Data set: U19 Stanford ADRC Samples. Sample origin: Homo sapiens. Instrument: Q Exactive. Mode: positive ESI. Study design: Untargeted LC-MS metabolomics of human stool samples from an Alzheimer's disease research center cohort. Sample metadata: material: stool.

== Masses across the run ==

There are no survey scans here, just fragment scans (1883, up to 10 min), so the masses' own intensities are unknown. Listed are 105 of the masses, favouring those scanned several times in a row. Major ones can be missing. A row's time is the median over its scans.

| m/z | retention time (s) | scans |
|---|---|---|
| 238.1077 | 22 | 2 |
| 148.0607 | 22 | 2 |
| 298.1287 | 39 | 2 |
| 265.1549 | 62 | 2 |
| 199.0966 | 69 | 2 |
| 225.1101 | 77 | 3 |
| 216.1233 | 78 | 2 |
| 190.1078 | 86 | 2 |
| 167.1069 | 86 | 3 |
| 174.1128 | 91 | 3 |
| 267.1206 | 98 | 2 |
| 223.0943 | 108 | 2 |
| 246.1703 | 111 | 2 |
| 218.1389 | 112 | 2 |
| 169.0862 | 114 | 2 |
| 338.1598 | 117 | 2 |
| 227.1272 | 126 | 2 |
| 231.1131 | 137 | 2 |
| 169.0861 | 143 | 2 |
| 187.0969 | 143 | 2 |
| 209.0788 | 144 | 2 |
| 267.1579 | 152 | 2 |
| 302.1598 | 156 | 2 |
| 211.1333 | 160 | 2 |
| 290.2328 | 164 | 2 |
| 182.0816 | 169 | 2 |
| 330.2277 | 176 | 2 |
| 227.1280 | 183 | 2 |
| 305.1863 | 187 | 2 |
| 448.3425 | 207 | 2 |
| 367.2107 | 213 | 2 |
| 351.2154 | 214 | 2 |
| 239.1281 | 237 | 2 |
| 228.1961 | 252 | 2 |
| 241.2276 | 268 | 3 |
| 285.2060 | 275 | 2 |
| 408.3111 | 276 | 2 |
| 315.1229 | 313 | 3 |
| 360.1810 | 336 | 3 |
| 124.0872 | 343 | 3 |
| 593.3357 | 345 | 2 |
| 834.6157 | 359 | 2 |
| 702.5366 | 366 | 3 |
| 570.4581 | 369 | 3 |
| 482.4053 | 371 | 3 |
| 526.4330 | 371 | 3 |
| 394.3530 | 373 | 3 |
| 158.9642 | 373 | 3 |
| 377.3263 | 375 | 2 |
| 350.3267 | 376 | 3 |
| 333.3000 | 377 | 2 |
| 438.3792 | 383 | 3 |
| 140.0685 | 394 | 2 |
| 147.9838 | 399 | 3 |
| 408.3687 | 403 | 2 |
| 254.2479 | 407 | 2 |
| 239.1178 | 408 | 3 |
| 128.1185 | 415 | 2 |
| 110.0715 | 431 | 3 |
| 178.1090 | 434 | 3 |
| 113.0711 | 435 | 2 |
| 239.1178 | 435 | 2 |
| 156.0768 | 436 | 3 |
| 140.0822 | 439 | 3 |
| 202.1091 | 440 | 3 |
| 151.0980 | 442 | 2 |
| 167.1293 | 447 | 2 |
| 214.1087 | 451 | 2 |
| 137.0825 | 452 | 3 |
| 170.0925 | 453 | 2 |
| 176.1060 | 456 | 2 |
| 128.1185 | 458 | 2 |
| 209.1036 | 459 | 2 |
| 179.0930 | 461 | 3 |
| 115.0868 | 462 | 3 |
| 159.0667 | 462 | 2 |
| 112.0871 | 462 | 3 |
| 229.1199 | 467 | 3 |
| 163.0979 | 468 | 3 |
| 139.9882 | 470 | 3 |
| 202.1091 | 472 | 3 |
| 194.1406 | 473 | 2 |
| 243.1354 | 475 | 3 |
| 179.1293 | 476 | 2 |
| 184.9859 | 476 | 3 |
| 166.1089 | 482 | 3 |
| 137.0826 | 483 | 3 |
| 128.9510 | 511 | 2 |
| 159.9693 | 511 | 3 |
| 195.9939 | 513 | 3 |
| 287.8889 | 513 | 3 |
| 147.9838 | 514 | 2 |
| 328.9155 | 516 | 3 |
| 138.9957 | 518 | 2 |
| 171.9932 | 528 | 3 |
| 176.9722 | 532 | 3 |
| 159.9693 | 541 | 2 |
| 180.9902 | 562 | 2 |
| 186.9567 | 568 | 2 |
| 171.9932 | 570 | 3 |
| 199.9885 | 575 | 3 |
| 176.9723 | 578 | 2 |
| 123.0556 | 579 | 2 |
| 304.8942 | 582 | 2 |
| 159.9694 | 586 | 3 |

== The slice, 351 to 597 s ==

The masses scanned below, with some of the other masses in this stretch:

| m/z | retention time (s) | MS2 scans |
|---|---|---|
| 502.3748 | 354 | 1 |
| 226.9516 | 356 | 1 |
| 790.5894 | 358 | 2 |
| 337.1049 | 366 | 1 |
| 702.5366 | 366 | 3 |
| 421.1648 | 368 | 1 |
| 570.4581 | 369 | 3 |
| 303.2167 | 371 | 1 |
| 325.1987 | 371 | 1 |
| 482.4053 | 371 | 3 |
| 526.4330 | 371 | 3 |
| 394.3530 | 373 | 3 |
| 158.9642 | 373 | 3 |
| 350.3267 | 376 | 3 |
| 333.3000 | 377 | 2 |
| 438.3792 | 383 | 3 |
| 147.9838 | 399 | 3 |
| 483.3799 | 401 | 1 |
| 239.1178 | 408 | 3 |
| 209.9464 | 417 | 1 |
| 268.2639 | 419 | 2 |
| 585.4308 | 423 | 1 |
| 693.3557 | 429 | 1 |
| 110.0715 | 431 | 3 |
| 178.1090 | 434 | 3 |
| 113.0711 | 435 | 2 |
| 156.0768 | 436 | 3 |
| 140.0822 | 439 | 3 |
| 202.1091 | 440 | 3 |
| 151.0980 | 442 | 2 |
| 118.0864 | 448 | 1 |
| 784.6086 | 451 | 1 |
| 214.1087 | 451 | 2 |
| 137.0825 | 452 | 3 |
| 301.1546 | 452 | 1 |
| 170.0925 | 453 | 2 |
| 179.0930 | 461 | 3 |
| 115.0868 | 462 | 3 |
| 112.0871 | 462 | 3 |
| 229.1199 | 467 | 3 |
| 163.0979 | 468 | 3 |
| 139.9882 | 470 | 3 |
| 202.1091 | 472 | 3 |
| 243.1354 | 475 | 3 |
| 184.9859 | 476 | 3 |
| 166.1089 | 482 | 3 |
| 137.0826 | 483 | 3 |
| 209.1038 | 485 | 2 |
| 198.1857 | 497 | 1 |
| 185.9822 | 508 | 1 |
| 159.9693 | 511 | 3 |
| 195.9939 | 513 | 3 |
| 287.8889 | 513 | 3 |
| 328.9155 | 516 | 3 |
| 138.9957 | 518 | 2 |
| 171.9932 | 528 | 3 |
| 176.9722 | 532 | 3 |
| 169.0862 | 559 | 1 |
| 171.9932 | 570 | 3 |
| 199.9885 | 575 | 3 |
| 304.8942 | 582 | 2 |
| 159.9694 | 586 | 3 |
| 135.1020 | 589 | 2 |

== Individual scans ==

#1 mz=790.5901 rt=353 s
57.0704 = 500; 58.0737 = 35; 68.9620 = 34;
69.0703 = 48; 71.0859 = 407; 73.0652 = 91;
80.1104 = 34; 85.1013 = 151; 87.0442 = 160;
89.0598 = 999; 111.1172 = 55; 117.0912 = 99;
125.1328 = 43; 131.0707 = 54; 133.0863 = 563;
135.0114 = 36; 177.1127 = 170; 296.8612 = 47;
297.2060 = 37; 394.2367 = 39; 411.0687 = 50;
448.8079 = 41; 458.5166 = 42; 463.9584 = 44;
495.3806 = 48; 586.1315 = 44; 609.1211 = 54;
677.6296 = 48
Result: Likely formula C39H80O14 ([M+NH4]+, ion C39H84NO14+). Likely class: Organooxygen compounds.
Structure candidates for C39H80O14 [M+NH4]+, most likely first:
- CCCCCCCCCCCCCOCCOCCOCCOCCOCCOCCOCCOCCOCCOCCOCCOCCOCCO (0.26)
- CC(C)CCCCCCCCCCOCCOCCOCCOCCOCCOCCOCCOCCOCCOCCOCCOCCOCCO (0.05)
- not listed (0.69)
Peak formulas, by exact mass:
- 177.1127 C8H17O4+
- 133.0863 C6H13O3+
- 131.0707 C6H11O3+
- 125.1328 C9H17+
- 117.0912 C6H13O2+
- 111.1172 C8H15+
- 89.0598 C4H9O2+
- 87.0442 C4H7O2+
- 85.1013 C6H13+
- 73.0652 C4H9O+
- 71.0859 C5H11+
- 69.0703 C5H9+
- 57.0704 C4H9+

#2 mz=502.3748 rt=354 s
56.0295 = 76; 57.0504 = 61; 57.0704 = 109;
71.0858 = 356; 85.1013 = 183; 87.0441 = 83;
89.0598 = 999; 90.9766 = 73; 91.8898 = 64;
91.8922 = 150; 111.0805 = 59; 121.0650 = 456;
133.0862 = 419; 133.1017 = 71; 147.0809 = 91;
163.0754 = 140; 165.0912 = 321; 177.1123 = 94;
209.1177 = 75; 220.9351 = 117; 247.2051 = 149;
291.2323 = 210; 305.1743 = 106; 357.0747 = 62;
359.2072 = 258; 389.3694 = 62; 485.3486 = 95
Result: Likely formula C27H48O7 ([M+NH4]+, ion C27H52NO7+). Likely class: Benzene and substituted derivatives.
Structure candidates for C27H48O7 [M+NH4]+, most likely first:
- CCCCCCC(C)(C)c1ccc(OCCOCCOCCOCCOCCOCCO)cc1 (0.21)
- CCCCCCCCCc1ccc(OCCOCCOCCOCCOCCOCCO)cc1 (0.14)
- not listed (0.65)
Peak formulas, by exact mass:
- 485.3486 C27H49O7+ (NH3 lost)
- 359.2072 C18H31O7+
- 247.2051 C17H27O+
- 209.1177 C12H17O3+
- 165.0912 C10H13O2+
- 163.0754 C10H11O2+
- 147.0809 C10H11O+
- 133.1017 C10H13+
- 121.0650 C8H9O+
- 111.0805 C7H11O+
- 87.0441 C4H7O2+
- 85.1013 C6H13+
- 71.0858 C5H11+
- 57.0704 C4H9+

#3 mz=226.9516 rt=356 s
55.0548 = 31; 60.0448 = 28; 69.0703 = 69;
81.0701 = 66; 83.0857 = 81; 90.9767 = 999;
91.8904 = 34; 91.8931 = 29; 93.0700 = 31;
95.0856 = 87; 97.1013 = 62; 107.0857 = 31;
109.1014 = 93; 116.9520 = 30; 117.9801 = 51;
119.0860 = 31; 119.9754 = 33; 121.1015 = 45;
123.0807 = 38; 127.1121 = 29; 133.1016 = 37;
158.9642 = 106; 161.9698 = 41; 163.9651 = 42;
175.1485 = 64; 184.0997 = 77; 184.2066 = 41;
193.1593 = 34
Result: Likely salt cluster ion. This scan alone may not settle the call.

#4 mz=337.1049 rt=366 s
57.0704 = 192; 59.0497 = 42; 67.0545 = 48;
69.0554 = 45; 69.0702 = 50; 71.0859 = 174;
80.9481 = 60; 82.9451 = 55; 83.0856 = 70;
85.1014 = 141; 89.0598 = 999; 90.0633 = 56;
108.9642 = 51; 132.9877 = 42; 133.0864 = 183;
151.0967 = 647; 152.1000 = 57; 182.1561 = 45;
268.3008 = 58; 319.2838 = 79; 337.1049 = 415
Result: Tentative composition C18H18NaO5+. This spectrum alone may not be enough to confirm it.
Peak formulas, by exact mass:
- 337.1049 C18H18NaO5+ (precursor)
- 85.1014 C6H13+
- 83.0856 C6H11+
- 71.0859 C5H11+
- 69.0702 C5H9+
- 67.0545 C5H7+
- 59.0497 C3H7O+
- 57.0704 C4H9+

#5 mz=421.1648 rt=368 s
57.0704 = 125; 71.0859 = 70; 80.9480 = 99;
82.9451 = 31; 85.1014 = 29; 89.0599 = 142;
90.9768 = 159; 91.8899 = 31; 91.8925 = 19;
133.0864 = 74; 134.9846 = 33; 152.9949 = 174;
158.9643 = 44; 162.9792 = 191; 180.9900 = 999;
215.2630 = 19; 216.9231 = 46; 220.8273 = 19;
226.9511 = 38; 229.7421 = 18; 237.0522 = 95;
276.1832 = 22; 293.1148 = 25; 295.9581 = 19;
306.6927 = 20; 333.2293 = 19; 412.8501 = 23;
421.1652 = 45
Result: Low-mass fragments fit 133.0864 C6H13O3+, 89.0599 C4H9O2+, 71.0859 C5H11+, 57.0704 C4H9+. No confident formula. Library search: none.

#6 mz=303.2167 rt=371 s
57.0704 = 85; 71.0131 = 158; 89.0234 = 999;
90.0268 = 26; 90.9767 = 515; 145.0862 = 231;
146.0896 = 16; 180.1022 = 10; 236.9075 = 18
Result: Tentatively dibutyl 2-butoxybutanedioate, CCCCOC(=O)CC(OCCCC)C(=O)OCCCC (C16H30O5, [M+H]+).
Structure candidates for C16H30O5 [M+H]+, most likely first:
- dibutyl 2-butoxybutanedioate, CCCCOC(=O)CC(OCCCC)C(=O)OCCCC (0.57)
- bis(2-methylpropyl) 2-(2-methylpropoxy)butanedioate, CC(C)COC(=O)CC(OCC(C)C)C(=O)OCC(C)C (0.09)
- not listed (0.34)
Peak formulas, by exact mass:
- 145.0862 C7H13O3+
- 89.0234 C3H5O3+
- 71.0131 C3H3O2+
- 57.0704 C4H9+

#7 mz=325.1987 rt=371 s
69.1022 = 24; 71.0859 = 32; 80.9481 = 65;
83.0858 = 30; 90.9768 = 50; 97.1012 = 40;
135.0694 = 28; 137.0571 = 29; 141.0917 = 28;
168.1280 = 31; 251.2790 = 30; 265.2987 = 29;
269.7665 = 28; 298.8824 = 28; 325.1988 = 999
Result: Appears at about the same time as scan 6, and the two masses fit one molecule, C16H30O5, as [M+H]+ there and [M+Na]+ here. So this ion is probably C16H30NaO5+.

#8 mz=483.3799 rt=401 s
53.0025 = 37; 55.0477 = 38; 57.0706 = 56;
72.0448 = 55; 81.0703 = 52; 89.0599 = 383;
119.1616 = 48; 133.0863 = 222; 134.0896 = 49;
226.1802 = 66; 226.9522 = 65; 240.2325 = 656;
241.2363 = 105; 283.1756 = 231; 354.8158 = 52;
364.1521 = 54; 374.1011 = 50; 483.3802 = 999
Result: Low-mass fragments fit 133.0863 C6H13O3+, 89.0599 C4H9O2+, 81.0703 C6H9+, 72.0448 C3H6NO+, 57.0706 C4H9+. Commonly read as 133.0863 (polyethylene glycol unit), 89.0599 (polyethylene glycol unit), though other structures fit. No confident formula. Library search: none.

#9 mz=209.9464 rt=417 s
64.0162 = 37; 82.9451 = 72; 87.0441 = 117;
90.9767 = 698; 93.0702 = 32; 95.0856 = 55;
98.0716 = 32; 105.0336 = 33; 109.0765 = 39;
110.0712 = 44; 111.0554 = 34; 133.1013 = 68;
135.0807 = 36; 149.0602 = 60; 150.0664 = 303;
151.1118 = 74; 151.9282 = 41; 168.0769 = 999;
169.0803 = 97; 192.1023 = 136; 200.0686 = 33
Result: No confident formula. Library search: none.

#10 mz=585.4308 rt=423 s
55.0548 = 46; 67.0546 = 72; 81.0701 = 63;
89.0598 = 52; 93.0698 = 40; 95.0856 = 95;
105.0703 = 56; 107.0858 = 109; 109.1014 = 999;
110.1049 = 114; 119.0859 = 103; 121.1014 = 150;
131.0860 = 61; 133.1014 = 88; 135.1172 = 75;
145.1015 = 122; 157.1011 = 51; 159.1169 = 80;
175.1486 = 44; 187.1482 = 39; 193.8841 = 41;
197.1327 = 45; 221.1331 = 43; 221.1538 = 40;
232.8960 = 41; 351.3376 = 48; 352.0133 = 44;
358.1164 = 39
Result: Tentatively Antheraxanthin, CC(C=CC=C(C)C=CC1=C(C)CC(O)CC1(C)C)=CC=CC=C(C)C=CC=C(C)C=CC12OC1(C)CC(O)CC2(C)C or a related isomer (C40H56O3, [M+H]+). Likely class: Prenol lipids.
Peak formulas, by exact mass:
- 221.1331 C17H17+
- 197.1327 C15H17+
- 175.1486 C13H19+
- 159.1169 C12H15+
- 157.1011 C12H13+
- 145.1015 C11H13+
- 135.1172 C10H15+
- 133.1014 C10H13+
- 131.0860 C10H11+
- 121.1014 C9H13+
- 119.0859 C9H11+
- 109.1014 C8H13+
- 107.0858 C8H11+
- 105.0703 C8H9+
- 95.0856 C7H11+
- 81.0701 C6H9+
- 67.0546 C5H7+
- 55.0548 C4H7+

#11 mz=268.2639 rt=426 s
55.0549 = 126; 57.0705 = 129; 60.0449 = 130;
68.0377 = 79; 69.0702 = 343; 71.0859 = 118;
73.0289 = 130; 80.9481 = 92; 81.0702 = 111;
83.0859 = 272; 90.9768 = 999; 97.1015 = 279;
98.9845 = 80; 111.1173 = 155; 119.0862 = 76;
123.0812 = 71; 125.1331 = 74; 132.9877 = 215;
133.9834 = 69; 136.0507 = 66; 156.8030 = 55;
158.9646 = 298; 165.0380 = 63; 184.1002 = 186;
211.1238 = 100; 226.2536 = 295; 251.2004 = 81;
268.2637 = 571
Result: Tentative composition C17H34NO+.
Structure candidates for C17H33NO [M+H]+, most likely first:
- N-[(E)-pentadec-2-enyl]acetamide, CCCCCCCCCCCCC=CCNC(C)=O (0.37)
- not listed (0.63)
Peak formulas, by exact mass:
- 268.2637 C17H34NO+ (precursor)
- 226.2536 C15H32N+ (C2H2O lost)
- 125.1331 C9H17+
- 123.0812 C8H11O+
- 119.0862 C9H11+
- 111.1173 C8H15+
- 97.1015 C7H13+
- 83.0859 C6H11+
- 81.0702 C6H9+
- 71.0859 C5H11+
- 69.0702 C5H9+
- 60.0449 C2H6NO+
- 57.0705 C4H9+
- 55.0549 C4H7+

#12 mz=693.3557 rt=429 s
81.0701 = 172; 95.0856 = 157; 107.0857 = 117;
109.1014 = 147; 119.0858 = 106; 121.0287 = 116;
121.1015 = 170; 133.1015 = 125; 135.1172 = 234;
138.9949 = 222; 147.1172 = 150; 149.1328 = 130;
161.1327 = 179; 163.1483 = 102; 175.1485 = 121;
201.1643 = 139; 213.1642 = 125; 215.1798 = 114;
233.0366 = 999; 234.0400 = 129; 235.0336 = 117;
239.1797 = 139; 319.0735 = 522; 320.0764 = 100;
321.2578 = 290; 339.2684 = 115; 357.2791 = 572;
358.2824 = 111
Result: Tentative composition C41H54ClO7+.
Peak formulas, by exact mass:
- 357.2791 C24H37O2+
- 339.2684 C24H35O+
- 321.2578 C24H33+
- 319.0735 C17H16ClO4+
- 239.1797 C18H23+
- 233.0366 C13H10ClO2+
- 215.1798 C16H23+
- 213.1642 C16H21+
- 201.1643 C15H21+
- 175.1485 C13H19+
- 163.1483 C12H19+
- 161.1327 C12H17+
- 149.1328 C11H17+
- 147.1172 C11H15+
- 138.9949 C7H4ClO+
- 135.1172 C10H15+
- 133.1015 C10H13+
- 121.1015 C9H13+
- 121.0287 C7H5O2+
- 119.0858 C9H11+
- 109.1014 C8H13+
- 107.0857 C8H11+
- 95.0856 C7H11+
- 81.0701 C6H9+

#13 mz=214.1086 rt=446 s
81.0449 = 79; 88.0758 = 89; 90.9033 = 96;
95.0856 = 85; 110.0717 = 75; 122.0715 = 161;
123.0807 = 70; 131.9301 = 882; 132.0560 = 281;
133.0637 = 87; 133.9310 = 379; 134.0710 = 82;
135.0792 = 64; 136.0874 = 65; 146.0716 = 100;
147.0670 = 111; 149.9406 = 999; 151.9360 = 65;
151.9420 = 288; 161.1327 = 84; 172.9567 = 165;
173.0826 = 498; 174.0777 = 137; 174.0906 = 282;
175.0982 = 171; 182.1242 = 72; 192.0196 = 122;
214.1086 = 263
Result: Ion formula C11H12N5+; adduct and structure open. This scan alone may not settle the call. Much of the strong signal is not assigned to this ion.

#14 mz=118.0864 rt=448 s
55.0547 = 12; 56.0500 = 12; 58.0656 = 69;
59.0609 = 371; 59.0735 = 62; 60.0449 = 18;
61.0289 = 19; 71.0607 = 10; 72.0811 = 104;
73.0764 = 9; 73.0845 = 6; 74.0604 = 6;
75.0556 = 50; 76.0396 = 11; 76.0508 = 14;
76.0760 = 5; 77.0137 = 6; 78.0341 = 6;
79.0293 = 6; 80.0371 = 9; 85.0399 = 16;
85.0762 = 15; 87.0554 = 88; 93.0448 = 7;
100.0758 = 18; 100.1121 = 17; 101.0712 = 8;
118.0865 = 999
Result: Ion formula C5H12NO2+; adduct and structure open.

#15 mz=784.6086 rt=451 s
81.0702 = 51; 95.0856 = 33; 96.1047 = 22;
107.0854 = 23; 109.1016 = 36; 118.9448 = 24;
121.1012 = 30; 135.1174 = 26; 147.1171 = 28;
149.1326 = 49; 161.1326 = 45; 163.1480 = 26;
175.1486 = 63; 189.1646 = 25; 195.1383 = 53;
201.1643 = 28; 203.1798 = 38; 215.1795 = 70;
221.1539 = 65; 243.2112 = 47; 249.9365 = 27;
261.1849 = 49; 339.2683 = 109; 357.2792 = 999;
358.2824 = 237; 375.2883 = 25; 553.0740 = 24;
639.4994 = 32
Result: Tentative composition C48H82NO7+.
Structure candidates for C48H78O7 [M+NH4]+, most likely first:
- CC(CCC(=O)O)C1CCC2C3C(O)CC4CC(OC(=O)CCC(C)C5CCC6C7CCC8CC(O)CCC8(C)C7CC(O)C56C)CCC4(C)C3CCC12C (0.15)
- CC(CCC(=O)OC1CCC2(C)C(C1)CC(O)C1C2CCC2(C)C(C(C)CCC(=O)O)CCC12)C1CCC2C3C(O)CC4CC(O)CCC4(C)C3CCC12C (0.12)
- CC(CCC(=O)OC(=O)CCC(C)C1CCC2C3C(O)CC4CC(O)CCC4(C)C3CCC12C)C1CCC2C3C(O)CC4CC(O)CCC4(C)C3CCC12C (0.03)
- not listed (0.70)
Peak formulas, by exact mass:
- 357.2792 C24H37O2+
- 339.2683 C24H35O+
- 261.1849 C17H25O2+
- 243.2112 C18H27+
- 221.1539 C14H21O2+
- 215.1795 C16H23+
- 195.1383 C12H19O2+
- 175.1486 C13H19+
- 161.1326 C12H17+
- 149.1326 C11H17+
- 81.0702 C6H9+

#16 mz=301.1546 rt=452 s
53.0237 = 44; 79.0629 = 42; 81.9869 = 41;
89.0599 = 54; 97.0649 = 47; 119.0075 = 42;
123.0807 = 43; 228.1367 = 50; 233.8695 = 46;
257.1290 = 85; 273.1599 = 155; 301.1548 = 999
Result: Tentative composition C17H21N2O3+.
Peak formulas, by exact mass:
- 301.1548 C17H21N2O3+ (precursor)
- 273.1599 C16H21N2O2+ (CO lost)
- 257.1290 C15H17N2O2+ (C2H4O lost)
- 123.0807 C8H11O+
- 97.0649 C6H9O+

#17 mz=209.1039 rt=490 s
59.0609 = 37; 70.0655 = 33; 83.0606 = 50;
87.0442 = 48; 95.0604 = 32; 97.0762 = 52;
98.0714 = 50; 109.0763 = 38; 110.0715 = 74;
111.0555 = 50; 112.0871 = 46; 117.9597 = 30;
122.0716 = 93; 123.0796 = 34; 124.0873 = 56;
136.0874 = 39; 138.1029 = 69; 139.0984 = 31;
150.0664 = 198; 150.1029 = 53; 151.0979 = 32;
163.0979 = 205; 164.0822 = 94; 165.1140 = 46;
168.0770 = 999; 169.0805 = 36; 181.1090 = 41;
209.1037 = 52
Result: Tentative composition C9H13N4O2+. This scan alone may not settle the call.
Peak formulas, by exact mass:
- 209.1037 C9H13N4O2+ (precursor)
- 181.1090 C8H13N4O+ (CO lost)
- 168.0770 C7H10N3O2+ (C2H3N lost)
- 165.1140 C8H13N4+ (CO2 lost)
- 164.0822 C8H10N3O+ (CH3NO lost)
- 163.0979 C8H11N4+ (CH2O2 lost)
- 150.1029 C8H12N3+ (CHNO2 lost)
- 150.0664 C7H8N3O+ (C2H5NO lost)
- 138.1029 C7H12N3+ (C2HNO2 lost)
- 124.0873 C6H10N3+ (C3H3NO2 lost)
- 122.0716 C6H8N3+ (C3H5NO2 lost)
- 112.0871 C5H10N3+ (C4H3NO2 lost)
- 111.0555 C5H7N2O+ (C4H6N2O lost)
- 110.0715 C5H8N3+ (C4H5NO2 lost)
- 98.0714 C4H8N3+
- 97.0762 C5H9N2+
- 87.0442 C4H7O2+
- 83.0606 C4H7N2+

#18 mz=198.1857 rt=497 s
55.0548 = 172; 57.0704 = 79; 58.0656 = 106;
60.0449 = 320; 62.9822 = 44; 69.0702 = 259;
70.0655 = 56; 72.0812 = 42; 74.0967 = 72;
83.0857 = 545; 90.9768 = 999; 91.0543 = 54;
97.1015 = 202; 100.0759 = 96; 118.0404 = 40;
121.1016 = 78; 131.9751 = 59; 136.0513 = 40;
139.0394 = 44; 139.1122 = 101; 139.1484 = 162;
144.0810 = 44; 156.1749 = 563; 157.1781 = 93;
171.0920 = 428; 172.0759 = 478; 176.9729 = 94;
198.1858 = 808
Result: Tentative composition C12H24NO+. This spectrum alone may not be enough to confirm it.
Peak formulas, by exact mass:
- 198.1858 C12H24NO+ (precursor)
- 156.1749 C10H22N+ (C2H2O lost)
- 139.1484 C10H19+ (C2H5NO lost)
- 139.1122 C9H15O+ (C3H9N lost)
- 121.1016 C9H13+
- 100.0759 C5H10NO+ (C7H14 lost)
- 97.1015 C7H13+
- 91.0543 C7H7+
- 83.0857 C6H11+
- 74.0967 C4H12N+
- 72.0812 C4H10N+
- 70.0655 C4H8N+
- 69.0702 C5H9+
- 60.0449 C2H6NO+
- 58.0656 C3H8N+
- 57.0704 C4H9+
- 55.0548 C4H7+

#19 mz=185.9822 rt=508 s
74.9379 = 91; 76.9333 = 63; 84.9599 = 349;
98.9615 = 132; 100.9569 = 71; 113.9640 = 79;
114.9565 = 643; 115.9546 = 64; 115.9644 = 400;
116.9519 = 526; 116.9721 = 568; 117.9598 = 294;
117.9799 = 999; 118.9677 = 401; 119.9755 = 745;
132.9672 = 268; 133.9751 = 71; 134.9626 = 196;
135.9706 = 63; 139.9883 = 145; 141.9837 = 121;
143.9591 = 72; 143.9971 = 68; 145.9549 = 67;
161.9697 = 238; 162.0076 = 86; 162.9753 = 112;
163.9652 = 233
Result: Likely inorganic or metal-containing ion.

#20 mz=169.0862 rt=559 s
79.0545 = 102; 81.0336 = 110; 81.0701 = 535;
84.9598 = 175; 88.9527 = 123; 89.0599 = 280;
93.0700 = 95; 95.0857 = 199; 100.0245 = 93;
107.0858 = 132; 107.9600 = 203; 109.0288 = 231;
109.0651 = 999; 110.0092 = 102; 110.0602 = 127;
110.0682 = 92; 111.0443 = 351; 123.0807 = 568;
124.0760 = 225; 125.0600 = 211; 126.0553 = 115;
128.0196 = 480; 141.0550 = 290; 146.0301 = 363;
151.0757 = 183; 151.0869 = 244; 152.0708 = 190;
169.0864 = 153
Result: Likely formula C9H12O3 ([M+H]+, ion C9H13O3+).
Structure candidates for C9H12O3 [M+H]+, most likely first:
- 3-methyl-2-(3-oxobutyl)-2H-furan-5-one, CC(=O)CCC1OC(=O)C=C1C (0.08)
- CC(=O)CCC1=C(C)COC1=O (in silico) (0.04)
- not listed (0.88)
Peak formulas, by exact mass:
- 169.0864 C9H13O3+ (precursor)
- 151.0757 C9H11O2+ (H2O lost)
- 141.0550 C7H9O3+ (C2H4 lost)
- 125.0600 C7H9O2+ (C2H4O lost)
- 123.0807 C8H11O+ (CH2O2 lost)
- 111.0443 C6H7O2+ (C3H6O lost)
- 109.0651 C7H9O+ (C2H4O2 lost)
- 109.0288 C6H5O2+ (C3H8O lost)
- 107.0858 C8H11+ (CH2O3 lost)
- 95.0857 C7H11+ (C2H2O3 lost)
- 93.0700 C7H9+ (C2H4O3 lost)
- 89.0599 C4H9O2+ (C5H4O lost)
- 81.0701 C6H9+ (C3H4O3 lost)
- 81.0336 C5H5O+ (C4H8O2 lost)
- 79.0545 C6H7+ (C3H6O3 lost)

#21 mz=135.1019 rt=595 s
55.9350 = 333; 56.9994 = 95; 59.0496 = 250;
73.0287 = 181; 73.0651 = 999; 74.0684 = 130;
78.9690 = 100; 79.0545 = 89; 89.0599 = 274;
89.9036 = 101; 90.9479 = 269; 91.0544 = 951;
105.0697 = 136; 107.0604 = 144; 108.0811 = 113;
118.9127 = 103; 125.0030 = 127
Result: Tentatively 2-(2-Ethoxyethoxy)ethanol, CCOCCOCCO or a related isomer (C6H14O3, [M+H]+).

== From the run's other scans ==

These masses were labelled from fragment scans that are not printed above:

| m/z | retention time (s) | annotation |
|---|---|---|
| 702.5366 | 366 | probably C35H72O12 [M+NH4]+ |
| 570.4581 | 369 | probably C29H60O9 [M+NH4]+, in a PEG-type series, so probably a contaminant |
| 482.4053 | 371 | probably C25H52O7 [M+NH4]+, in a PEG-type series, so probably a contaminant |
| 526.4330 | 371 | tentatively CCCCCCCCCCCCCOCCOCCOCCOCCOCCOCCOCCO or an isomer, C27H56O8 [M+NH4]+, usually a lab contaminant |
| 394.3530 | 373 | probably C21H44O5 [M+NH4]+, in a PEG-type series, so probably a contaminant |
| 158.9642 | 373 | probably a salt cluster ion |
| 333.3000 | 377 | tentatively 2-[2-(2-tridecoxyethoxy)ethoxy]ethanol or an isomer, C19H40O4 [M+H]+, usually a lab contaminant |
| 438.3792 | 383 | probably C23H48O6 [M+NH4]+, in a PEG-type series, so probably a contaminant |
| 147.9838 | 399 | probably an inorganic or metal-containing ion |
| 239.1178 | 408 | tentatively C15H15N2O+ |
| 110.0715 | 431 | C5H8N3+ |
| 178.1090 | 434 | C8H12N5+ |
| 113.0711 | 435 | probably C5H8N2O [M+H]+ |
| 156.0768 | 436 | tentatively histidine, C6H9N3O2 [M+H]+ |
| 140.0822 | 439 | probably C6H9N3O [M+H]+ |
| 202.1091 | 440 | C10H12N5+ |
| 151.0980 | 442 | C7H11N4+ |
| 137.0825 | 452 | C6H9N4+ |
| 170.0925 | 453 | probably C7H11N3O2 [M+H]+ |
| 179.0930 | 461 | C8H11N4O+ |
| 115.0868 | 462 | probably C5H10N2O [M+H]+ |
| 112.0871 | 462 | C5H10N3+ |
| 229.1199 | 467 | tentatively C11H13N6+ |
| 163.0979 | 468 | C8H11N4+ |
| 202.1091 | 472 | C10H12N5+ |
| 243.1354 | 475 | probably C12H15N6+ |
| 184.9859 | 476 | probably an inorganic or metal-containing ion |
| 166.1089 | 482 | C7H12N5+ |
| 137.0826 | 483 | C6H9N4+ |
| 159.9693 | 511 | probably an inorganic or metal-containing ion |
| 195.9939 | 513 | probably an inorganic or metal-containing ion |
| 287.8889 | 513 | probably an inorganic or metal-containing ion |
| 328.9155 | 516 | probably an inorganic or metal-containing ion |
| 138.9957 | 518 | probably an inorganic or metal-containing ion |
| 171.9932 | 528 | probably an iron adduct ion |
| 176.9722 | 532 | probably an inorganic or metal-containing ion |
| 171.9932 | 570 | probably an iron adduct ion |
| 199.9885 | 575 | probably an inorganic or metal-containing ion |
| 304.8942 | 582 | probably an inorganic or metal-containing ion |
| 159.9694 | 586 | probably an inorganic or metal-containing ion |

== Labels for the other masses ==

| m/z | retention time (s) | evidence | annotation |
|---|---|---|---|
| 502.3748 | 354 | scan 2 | probably C27H48O7 [M+NH4]+ |
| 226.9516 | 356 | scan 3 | probably a salt cluster ion |
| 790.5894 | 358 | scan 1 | probably C39H80O14 [M+NH4]+ |
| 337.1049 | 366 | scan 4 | tentatively C18H18NaO5+ |
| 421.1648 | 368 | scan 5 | unassigned |
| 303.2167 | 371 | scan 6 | tentatively dibutyl 2-butoxybutanedioate, C16H30O5 [M+H]+, usually a lab contaminant |
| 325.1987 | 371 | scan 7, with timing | probably [M+Na]+ of the molecule that gives 303.2167 (tentatively dibutyl 2-butoxybutanedioate), usually a lab contaminant |
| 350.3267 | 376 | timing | probably [M+NH4]+ of the molecule that gives 333.3000 (tentatively 2-[2-(2-tridecoxyethoxy)ethoxy]ethanol or an isomer), usually a lab contaminant |
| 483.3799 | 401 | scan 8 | unassigned |
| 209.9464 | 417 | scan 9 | unassigned |
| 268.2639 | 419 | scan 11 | tentatively C17H34NO+ |
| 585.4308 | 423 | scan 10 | tentatively Antheraxanthin or an isomer, C40H56O3 [M+H]+ |
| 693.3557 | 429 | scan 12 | tentatively C41H54ClO7+ |
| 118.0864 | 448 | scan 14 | probably C5H12NO2+ |
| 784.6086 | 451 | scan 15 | tentatively C48H82NO7+ |
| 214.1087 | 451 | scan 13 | probably C11H12N5+ (the spectrum may be mixed) |
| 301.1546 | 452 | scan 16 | tentatively C17H21N2O3+ |
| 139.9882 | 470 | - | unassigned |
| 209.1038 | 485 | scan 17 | tentatively C9H13N4O2+ |
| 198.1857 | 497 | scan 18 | tentatively C12H24NO+ |
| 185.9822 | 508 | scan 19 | probably an inorganic or metal-containing ion |
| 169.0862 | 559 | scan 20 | probably C9H12O3 [M+H]+ |
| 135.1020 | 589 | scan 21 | tentatively 2-(2-Ethoxyethoxy)ethanol or an isomer, C6H14O3 [M+H]+, usually a lab contaminant |

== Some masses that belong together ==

- At 371 s, 2 masses probably come from one molecule, tentatively dibutyl 2-butoxybutanedioate (C16H30O5), usually a lab contaminant: 303.2167 [M+H]+ and 325.1987 [M+Na]+.
- At 377 s, 2 masses probably come from one molecule, tentatively 2-[2-(2-tridecoxyethoxy)ethoxy]ethanol or an isomer (C19H40O4), usually a lab contaminant: 333.3000 [M+H]+ and 350.3267 [M+NH4]+.